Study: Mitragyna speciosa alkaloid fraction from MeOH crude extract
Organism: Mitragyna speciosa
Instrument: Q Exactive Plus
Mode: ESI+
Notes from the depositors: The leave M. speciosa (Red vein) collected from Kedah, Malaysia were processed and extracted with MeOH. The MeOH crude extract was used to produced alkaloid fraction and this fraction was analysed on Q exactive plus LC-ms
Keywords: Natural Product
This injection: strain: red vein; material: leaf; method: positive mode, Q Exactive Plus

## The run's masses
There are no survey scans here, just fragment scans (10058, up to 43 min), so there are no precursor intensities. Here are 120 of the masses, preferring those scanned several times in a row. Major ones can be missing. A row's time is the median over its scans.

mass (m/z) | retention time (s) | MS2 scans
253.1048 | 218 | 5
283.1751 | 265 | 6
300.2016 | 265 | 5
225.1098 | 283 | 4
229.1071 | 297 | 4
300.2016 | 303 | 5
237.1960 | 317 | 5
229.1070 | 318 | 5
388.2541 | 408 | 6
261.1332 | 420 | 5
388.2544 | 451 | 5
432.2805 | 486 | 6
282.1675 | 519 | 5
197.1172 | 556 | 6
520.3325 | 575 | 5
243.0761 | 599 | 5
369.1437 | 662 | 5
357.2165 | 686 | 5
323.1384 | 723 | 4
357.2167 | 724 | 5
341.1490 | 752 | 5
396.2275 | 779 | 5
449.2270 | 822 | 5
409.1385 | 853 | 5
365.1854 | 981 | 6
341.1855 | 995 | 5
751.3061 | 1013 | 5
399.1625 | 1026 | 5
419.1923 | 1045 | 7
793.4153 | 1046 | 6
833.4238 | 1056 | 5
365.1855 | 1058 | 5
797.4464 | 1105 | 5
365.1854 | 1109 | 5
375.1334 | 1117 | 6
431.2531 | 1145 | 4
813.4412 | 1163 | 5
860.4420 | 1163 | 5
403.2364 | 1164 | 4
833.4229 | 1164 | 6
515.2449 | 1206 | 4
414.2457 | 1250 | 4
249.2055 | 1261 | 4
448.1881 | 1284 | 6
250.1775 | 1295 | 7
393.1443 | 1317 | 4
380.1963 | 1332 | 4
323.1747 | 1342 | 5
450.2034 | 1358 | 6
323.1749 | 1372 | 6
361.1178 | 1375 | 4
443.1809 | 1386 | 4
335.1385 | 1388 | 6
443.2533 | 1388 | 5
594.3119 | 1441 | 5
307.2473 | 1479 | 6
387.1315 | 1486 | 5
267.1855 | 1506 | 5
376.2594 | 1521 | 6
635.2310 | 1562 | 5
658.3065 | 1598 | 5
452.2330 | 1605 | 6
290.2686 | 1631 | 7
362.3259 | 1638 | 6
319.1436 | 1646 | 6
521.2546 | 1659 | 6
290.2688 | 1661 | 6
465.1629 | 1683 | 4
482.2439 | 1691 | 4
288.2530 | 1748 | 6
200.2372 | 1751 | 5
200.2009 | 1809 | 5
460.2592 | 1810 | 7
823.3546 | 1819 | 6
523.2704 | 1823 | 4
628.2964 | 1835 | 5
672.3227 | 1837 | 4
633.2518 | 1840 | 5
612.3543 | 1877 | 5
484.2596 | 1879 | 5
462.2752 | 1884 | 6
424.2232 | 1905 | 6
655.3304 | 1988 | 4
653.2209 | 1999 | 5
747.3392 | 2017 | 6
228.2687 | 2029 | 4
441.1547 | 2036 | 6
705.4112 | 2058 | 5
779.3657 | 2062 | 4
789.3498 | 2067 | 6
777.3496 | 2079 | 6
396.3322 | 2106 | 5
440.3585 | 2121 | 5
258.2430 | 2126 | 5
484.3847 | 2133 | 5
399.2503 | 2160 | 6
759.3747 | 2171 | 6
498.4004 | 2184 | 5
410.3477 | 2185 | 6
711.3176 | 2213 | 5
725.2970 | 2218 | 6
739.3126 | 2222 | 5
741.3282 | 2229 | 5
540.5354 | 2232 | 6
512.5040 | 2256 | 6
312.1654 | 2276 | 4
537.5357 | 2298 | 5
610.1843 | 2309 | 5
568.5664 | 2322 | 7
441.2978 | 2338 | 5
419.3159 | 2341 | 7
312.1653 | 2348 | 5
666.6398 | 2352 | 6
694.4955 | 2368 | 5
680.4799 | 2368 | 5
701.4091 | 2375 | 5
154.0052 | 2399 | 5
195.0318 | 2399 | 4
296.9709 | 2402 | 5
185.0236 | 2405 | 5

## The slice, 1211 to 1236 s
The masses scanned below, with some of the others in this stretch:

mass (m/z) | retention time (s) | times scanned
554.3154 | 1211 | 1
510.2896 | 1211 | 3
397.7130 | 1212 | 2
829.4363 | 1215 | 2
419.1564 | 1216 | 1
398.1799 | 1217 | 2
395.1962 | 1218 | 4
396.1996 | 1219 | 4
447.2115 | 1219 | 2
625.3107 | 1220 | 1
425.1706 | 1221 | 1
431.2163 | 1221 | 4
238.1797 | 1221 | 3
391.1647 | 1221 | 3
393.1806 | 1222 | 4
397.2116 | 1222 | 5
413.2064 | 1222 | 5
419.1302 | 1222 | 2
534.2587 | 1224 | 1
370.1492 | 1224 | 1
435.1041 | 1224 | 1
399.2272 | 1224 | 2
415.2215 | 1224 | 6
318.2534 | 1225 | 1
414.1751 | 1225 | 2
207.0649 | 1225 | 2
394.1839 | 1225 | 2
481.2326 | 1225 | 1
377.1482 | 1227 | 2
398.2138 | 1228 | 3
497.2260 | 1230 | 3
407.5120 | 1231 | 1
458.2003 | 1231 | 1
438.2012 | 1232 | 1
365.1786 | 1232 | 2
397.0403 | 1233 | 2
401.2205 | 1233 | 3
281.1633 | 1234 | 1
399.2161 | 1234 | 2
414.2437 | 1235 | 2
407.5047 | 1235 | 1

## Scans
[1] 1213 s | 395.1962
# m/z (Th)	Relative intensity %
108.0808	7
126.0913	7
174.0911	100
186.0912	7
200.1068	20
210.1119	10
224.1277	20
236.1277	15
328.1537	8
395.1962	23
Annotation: Ion C23H27N2O4+, likely [M+H]+ of C23H26N2O4; structure open.

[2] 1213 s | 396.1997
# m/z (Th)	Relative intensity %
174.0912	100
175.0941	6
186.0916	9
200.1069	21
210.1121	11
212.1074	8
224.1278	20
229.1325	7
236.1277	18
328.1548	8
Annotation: Ion C23H27N2O4+, likely [M+H]+ of C23H26N2O4; structure open. The selected precursor is its M+1 isotope peak.

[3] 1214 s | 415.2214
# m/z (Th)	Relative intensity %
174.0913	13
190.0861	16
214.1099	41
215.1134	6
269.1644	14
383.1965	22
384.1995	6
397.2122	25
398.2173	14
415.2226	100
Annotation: Mass differences fit H2O to 397.2122, CH4O to 383.1965, C6H10O4 to 269.1644. Likely 7-Hydroxymitragynine, CCC1CN2CCC3(O)C(=Nc4cccc(OC)c43)C2CC1C(=COC)C(=O)OC or a close isomer (C23H30N2O5, [M+H]+). Class: Corynanthean-type alkaloids.

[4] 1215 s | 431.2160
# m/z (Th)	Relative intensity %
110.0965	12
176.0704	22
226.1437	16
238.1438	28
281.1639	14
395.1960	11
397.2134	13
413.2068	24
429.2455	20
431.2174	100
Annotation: Mass differences fit H2O to 413.2068, 2 H2O to 395.1960. Fragment formulas: 413.2068 C23H29N2O5+, 238.1438 C13H20NO3+. Best ion formula, uncertain: C23H31N2O6+.

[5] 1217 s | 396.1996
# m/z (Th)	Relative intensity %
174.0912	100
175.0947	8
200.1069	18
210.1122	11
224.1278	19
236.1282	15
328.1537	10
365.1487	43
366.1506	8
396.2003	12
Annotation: Ion C23H27N2O4+, likely [M+H]+ of C23H26N2O4; structure open. The selected precursor is its M+1 isotope peak.

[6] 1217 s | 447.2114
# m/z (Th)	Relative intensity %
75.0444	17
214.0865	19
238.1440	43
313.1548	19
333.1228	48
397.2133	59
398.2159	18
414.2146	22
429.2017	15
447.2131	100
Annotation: Mass differences fit H2O to 429.2017. Fragments with one fitting formula: 75.0444 C3H7O2+. Ranked ion formulas (unconfirmed): C23H31N2O7+ 0.46. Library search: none.

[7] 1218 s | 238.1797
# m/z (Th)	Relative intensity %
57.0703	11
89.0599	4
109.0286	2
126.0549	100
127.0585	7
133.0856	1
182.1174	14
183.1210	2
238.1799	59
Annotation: Assigned product ions: 182.1174 C10H16NO2+, 126.0549 C6H8NO2+, 57.0703 C4H9+. Ion C14H24NO2+, likely [M+H]+ of C14H23NO2; structure open.
Chance of each structure for C14H23NO2 [M+H]+: CC(C)(C)c1cc(N)c(O)c(C(C)(C)C)c1O (in silico) 7%; 3,4-bis(2-methylpropoxy)aniline, CC(C)COc1ccc(N)cc1OCC(C)C 4%; not listed 89%

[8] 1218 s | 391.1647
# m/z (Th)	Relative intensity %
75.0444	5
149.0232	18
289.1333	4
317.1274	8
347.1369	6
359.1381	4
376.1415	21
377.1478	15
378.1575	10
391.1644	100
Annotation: Mass differences fit CH4O to 359.1381. Fragment formulas: 377.1478 C22H21N2O4+, 149.0232 C8H5O3+. Best ion formula, uncertain: C23H23N2O4+.

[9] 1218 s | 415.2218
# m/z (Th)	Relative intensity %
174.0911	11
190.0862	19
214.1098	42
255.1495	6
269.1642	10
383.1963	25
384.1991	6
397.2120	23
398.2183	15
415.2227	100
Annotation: Mass differences fit H2O to 397.2120, CH4O to 383.1963, C6H10O4 to 269.1642. Fragments: 397.2120 C23H29N2O4+, 383.1963 C22H27N2O4+. Likely 7-Hydroxymitragynine, CCC1CN2CCC3(O)C(=Nc4cccc(OC)c43)C2CC1C(=COC)C(=O)OC or a close isomer (C23H30N2O5, [M+H]+). Class: Corynanthean-type alkaloids.

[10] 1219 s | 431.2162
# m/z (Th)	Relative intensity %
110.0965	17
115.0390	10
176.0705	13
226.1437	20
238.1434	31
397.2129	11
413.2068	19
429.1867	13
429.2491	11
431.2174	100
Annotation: Mass differences fit H2O to 413.2068. Peaks explained: 413.2068 C23H29N2O5+, 238.1434 C13H20NO3+, 226.1437 C12H20NO3+. [M+H]+ of C23H30N2O6; a weak lead is CCC1CN2CCC3(OO)C(=Nc4cccc(OC)c43)C2CC1C(=COC)C(=O)OC or something close to it.

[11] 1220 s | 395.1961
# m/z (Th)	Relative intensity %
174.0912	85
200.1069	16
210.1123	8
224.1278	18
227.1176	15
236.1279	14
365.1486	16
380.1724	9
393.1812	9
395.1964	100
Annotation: Peaks explained: 365.1486 C21H21N2O4+, 224.1278 C12H18NO3+, 200.1069 C13H14NO+, 174.0912 C11H12NO+. The ion is C23H27N2O4+. May be an in-source fragment.

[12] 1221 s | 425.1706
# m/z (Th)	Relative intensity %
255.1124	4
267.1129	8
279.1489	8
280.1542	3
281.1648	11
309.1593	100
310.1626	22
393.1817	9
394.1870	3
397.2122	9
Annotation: Assigned product ions: 309.1593 C19H21N2O2+, 281.1648 C18H21N2O+. Best ion formula, uncertain: C23H25N2O6+.

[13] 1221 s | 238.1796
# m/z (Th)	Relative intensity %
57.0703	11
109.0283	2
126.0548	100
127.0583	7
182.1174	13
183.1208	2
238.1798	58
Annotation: Peaks explained: 182.1174 C10H16NO2+, 126.0548 C6H8NO2+, 57.0703 C4H9+. Ion C14H24NO2+, likely [M+H]+ of C14H23NO2; structure open.
Chance of each structure for C14H23NO2 [M+H]+: CC(C)(C)c1cc(N)c(O)c(C(C)(C)C)c1O (in silico) 7%; 3,4-bis(2-methylpropoxy)aniline, CC(C)COc1ccc(N)cc1OCC(C)C 4%; not listed 89%

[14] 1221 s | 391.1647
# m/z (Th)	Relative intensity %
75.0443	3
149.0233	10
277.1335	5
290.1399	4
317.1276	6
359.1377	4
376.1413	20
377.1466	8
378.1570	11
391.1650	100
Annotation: Mass differences fit CH4O to 359.1377. Assigned ions: 317.1276 C20H17N2O2+, 149.0233 C8H5O3+. Best ion formula, uncertain: C23H23N2O4+.

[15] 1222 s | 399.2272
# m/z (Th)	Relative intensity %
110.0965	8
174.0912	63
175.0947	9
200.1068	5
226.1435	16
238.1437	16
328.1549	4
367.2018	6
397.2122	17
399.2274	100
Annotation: Fragments: 238.1437 C13H20NO3+, 226.1435 C12H20NO3+, 174.0912 C11H12NO+, 110.0965 C7H12N+. Formula C23H30N2O4, ion [M+H]+. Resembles Mitragynine (CCC1CN2CCc3c([nH]c4cccc(OC)c34)C2CC1C(=COC)C(=O)OC) but not peak for peak; possibly an isomer.

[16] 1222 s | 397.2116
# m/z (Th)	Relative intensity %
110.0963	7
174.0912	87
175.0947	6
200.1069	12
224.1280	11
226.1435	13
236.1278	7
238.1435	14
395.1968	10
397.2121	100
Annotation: Assigned ions: 238.1435 C13H20NO3+, 174.0912 C11H12NO+. The ion is C23H29N2O4+. May be an in-source fragment.

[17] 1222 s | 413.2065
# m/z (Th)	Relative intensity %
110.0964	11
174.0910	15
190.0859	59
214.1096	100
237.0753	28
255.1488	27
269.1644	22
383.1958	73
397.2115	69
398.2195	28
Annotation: Fragments: 383.1958 C22H27N2O4+, 237.0753 C12H13O5+, 190.0859 C11H12NO2+. Ion C23H29N2O5+, likely [M+H]+ of C23H28N2O5; structure open.

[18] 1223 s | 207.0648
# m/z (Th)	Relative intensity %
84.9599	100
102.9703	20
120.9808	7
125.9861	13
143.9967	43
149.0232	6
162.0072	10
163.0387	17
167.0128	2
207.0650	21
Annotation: Probably not a sample metabolite as such: calcium adduct ion, CaC5H15N2O4+.

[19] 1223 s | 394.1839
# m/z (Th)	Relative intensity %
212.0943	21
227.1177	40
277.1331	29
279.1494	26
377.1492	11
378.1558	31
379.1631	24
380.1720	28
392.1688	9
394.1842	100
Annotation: Best ion formula, uncertain: C23H25N2O4+. The selected precursor is its M+1 isotope peak.

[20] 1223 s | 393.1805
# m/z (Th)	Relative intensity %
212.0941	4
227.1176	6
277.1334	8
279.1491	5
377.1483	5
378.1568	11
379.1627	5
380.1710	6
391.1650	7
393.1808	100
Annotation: Assigned ions: 277.1334 C18H17N2O+, 227.1176 C14H15N2O+. The ion is C23H25N2O4+.

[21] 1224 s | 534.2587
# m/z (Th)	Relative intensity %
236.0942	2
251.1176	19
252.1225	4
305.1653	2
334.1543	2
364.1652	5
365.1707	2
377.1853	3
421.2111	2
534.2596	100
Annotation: Fragments: 364.1652 C21H22N3O3+, 251.1176 C16H15N2O+. Best ion formula, uncertain: C30H36N3O6+.

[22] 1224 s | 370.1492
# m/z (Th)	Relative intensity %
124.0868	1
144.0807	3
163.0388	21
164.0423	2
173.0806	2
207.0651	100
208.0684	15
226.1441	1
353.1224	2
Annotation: Peaks explained: 207.0651 C11H11O4+, 163.0388 C9H7O3+. Best ion formula, uncertain: C17H24NO8+.

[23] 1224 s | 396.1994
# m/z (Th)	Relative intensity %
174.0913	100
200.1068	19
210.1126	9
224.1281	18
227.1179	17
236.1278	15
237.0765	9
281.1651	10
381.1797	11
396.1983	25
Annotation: Ion C23H27N2O4+, likely [M+H]+ of C23H26N2O4; structure open. The selected precursor is its M+1 isotope peak.

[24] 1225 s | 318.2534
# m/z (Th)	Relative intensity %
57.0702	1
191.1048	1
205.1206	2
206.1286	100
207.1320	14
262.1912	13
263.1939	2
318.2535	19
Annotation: Mass differences fit C4H8 to 262.1912. Assigned ions: 262.1912 C15H24N3O+, 206.1286 C11H16N3O+. Best ion formula, uncertain: C19H32N3O+.

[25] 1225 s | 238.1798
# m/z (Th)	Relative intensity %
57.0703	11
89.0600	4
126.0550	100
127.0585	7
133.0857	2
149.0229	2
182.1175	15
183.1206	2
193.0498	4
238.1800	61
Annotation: Assigned product ions: 182.1175 C10H16NO2+, 126.0550 C6H8NO2+. Ion C14H24NO2+, likely [M+H]+ of C14H23NO2; structure open.
Chance of each structure for C14H23NO2 [M+H]+: CC(C)(C)c1cc(N)c(O)c(C(C)(C)C)c1O (in silico) 7%; 3,4-bis(2-methylpropoxy)aniline, CC(C)COc1ccc(N)cc1OCC(C)C 4%; not listed 89%

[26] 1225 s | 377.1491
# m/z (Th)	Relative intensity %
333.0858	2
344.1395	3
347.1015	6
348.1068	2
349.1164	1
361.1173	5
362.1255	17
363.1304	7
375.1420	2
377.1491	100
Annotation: Ranked ion formulas (unconfirmed): C20H20F3N2O2+ 0.15. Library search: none.

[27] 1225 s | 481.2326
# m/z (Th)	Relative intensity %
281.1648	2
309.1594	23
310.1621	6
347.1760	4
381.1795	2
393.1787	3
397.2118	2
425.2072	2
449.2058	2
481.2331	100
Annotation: Fragments: 393.1787 C23H25N2O4+, 347.1760 C22H23N2O2+, 309.1594 C19H21N2O2+. Ion C27H33N2O6+, likely [M+H]+ of C27H32N2O6; structure open.

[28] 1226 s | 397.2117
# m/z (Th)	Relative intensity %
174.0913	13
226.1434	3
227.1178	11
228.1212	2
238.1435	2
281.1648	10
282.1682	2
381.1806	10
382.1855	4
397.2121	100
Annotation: The ion is C23H29N2O4+. May be an in-source fragment.

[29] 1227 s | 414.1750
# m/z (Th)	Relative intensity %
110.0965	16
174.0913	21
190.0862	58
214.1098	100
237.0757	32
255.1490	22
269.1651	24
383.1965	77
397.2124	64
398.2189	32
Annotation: Probably not a sample metabolite as such: calcium adduct ion, CaC17H32N3O4S+.

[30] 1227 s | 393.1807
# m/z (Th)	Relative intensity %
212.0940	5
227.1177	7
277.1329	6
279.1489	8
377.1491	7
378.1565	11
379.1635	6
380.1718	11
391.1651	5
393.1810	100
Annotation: Fragment formulas: 279.1489 C18H19N2O+, 227.1177 C14H15N2O+. The ion is C23H25N2O4+.

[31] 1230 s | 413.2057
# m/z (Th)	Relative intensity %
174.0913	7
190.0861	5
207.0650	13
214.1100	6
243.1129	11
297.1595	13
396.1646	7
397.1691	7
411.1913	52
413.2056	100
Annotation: Assigned product ions: 297.1595 C18H21N2O2+, 243.1129 C14H15N2O2+, 207.0650 C11H11O4+. Best ion formula, uncertain: C23H29N2O5+.

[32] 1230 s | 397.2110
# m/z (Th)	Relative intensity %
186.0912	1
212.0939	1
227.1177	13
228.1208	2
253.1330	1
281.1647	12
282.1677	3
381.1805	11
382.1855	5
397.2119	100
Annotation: Peaks explained: 281.1647 C18H21N2O+, 227.1177 C14H15N2O+. The ion is C23H29N2O4+. May be an in-source fragment.

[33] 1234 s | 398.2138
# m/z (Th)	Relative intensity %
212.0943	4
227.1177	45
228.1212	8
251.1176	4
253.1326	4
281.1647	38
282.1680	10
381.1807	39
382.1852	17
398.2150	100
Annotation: Best ion formula, uncertain: C23H29N2O4+. The selected precursor is its M+1 isotope peak.

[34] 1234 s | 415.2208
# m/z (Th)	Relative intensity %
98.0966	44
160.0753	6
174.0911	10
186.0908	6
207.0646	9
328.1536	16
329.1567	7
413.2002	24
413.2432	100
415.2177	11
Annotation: Best ion formula, uncertain: C23H31N2O5+. This scan alone may not settle the call.

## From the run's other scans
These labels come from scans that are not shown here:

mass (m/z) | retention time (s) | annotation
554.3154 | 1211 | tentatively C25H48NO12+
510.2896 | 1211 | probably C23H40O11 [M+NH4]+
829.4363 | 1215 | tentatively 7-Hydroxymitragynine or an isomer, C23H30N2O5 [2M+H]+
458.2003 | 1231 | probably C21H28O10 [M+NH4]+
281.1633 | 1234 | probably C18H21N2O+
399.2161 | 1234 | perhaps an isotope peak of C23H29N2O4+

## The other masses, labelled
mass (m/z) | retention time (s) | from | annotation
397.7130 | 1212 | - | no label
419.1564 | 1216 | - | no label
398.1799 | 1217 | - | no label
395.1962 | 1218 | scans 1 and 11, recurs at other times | probably C23H26N2O4 [M+H]+ (perhaps background, or a peak's tail)
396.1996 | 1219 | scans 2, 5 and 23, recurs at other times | perhaps an isotope peak of C23H27N2O4+ (perhaps background, or a peak's tail)
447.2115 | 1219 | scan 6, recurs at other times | no label (perhaps background, or a peak's tail)
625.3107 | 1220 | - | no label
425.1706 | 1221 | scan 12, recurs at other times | tentatively C23H25N2O6+ (perhaps background, or a peak's tail)
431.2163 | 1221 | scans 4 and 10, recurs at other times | tentatively CCC1CN2CCC3(OO)C(=Nc4cccc(OC)c43)C2CC1C(=COC)C(=O)OC or an isomer, C23H30N2O6 [M+H]+ (perhaps background, or a peak's tail)
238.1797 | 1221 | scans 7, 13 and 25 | probably C14H23NO2 [M+H]+
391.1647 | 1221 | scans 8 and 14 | tentatively C23H23N2O4+
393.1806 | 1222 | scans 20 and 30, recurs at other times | C23H25N2O4+ (perhaps background, or a peak's tail)
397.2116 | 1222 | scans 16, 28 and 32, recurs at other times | C23H29N2O4+ (perhaps background, or a peak's tail)
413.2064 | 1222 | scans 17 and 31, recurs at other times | probably C23H28N2O5 [M+H]+ (perhaps background, or a peak's tail)
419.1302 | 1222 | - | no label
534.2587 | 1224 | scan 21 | tentatively C30H36N3O6+
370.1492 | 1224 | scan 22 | tentatively C17H24NO8+
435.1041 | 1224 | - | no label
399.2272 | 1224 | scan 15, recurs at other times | tentatively Mitragynine or an isomer, C23H30N2O4 [M+H]+ (perhaps background, or a peak's tail)
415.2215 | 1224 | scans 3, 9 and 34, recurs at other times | likely 7-Hydroxymitragynine or an isomer, C23H30N2O5 [M+H]+ (perhaps background, or a peak's tail)
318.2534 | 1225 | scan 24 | tentatively C19H32N3O+
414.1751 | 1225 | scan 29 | probably a calcium adduct ion
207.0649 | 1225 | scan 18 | probably a calcium adduct ion
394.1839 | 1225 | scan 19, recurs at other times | perhaps an isotope peak of C23H25N2O4+ (perhaps background, or a peak's tail)
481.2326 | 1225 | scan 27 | probably C27H32N2O6 [M+H]+
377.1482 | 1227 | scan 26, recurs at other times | no label (perhaps background, or a peak's tail)
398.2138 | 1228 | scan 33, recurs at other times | perhaps an isotope peak of C23H29N2O4+ (perhaps background, or a peak's tail)
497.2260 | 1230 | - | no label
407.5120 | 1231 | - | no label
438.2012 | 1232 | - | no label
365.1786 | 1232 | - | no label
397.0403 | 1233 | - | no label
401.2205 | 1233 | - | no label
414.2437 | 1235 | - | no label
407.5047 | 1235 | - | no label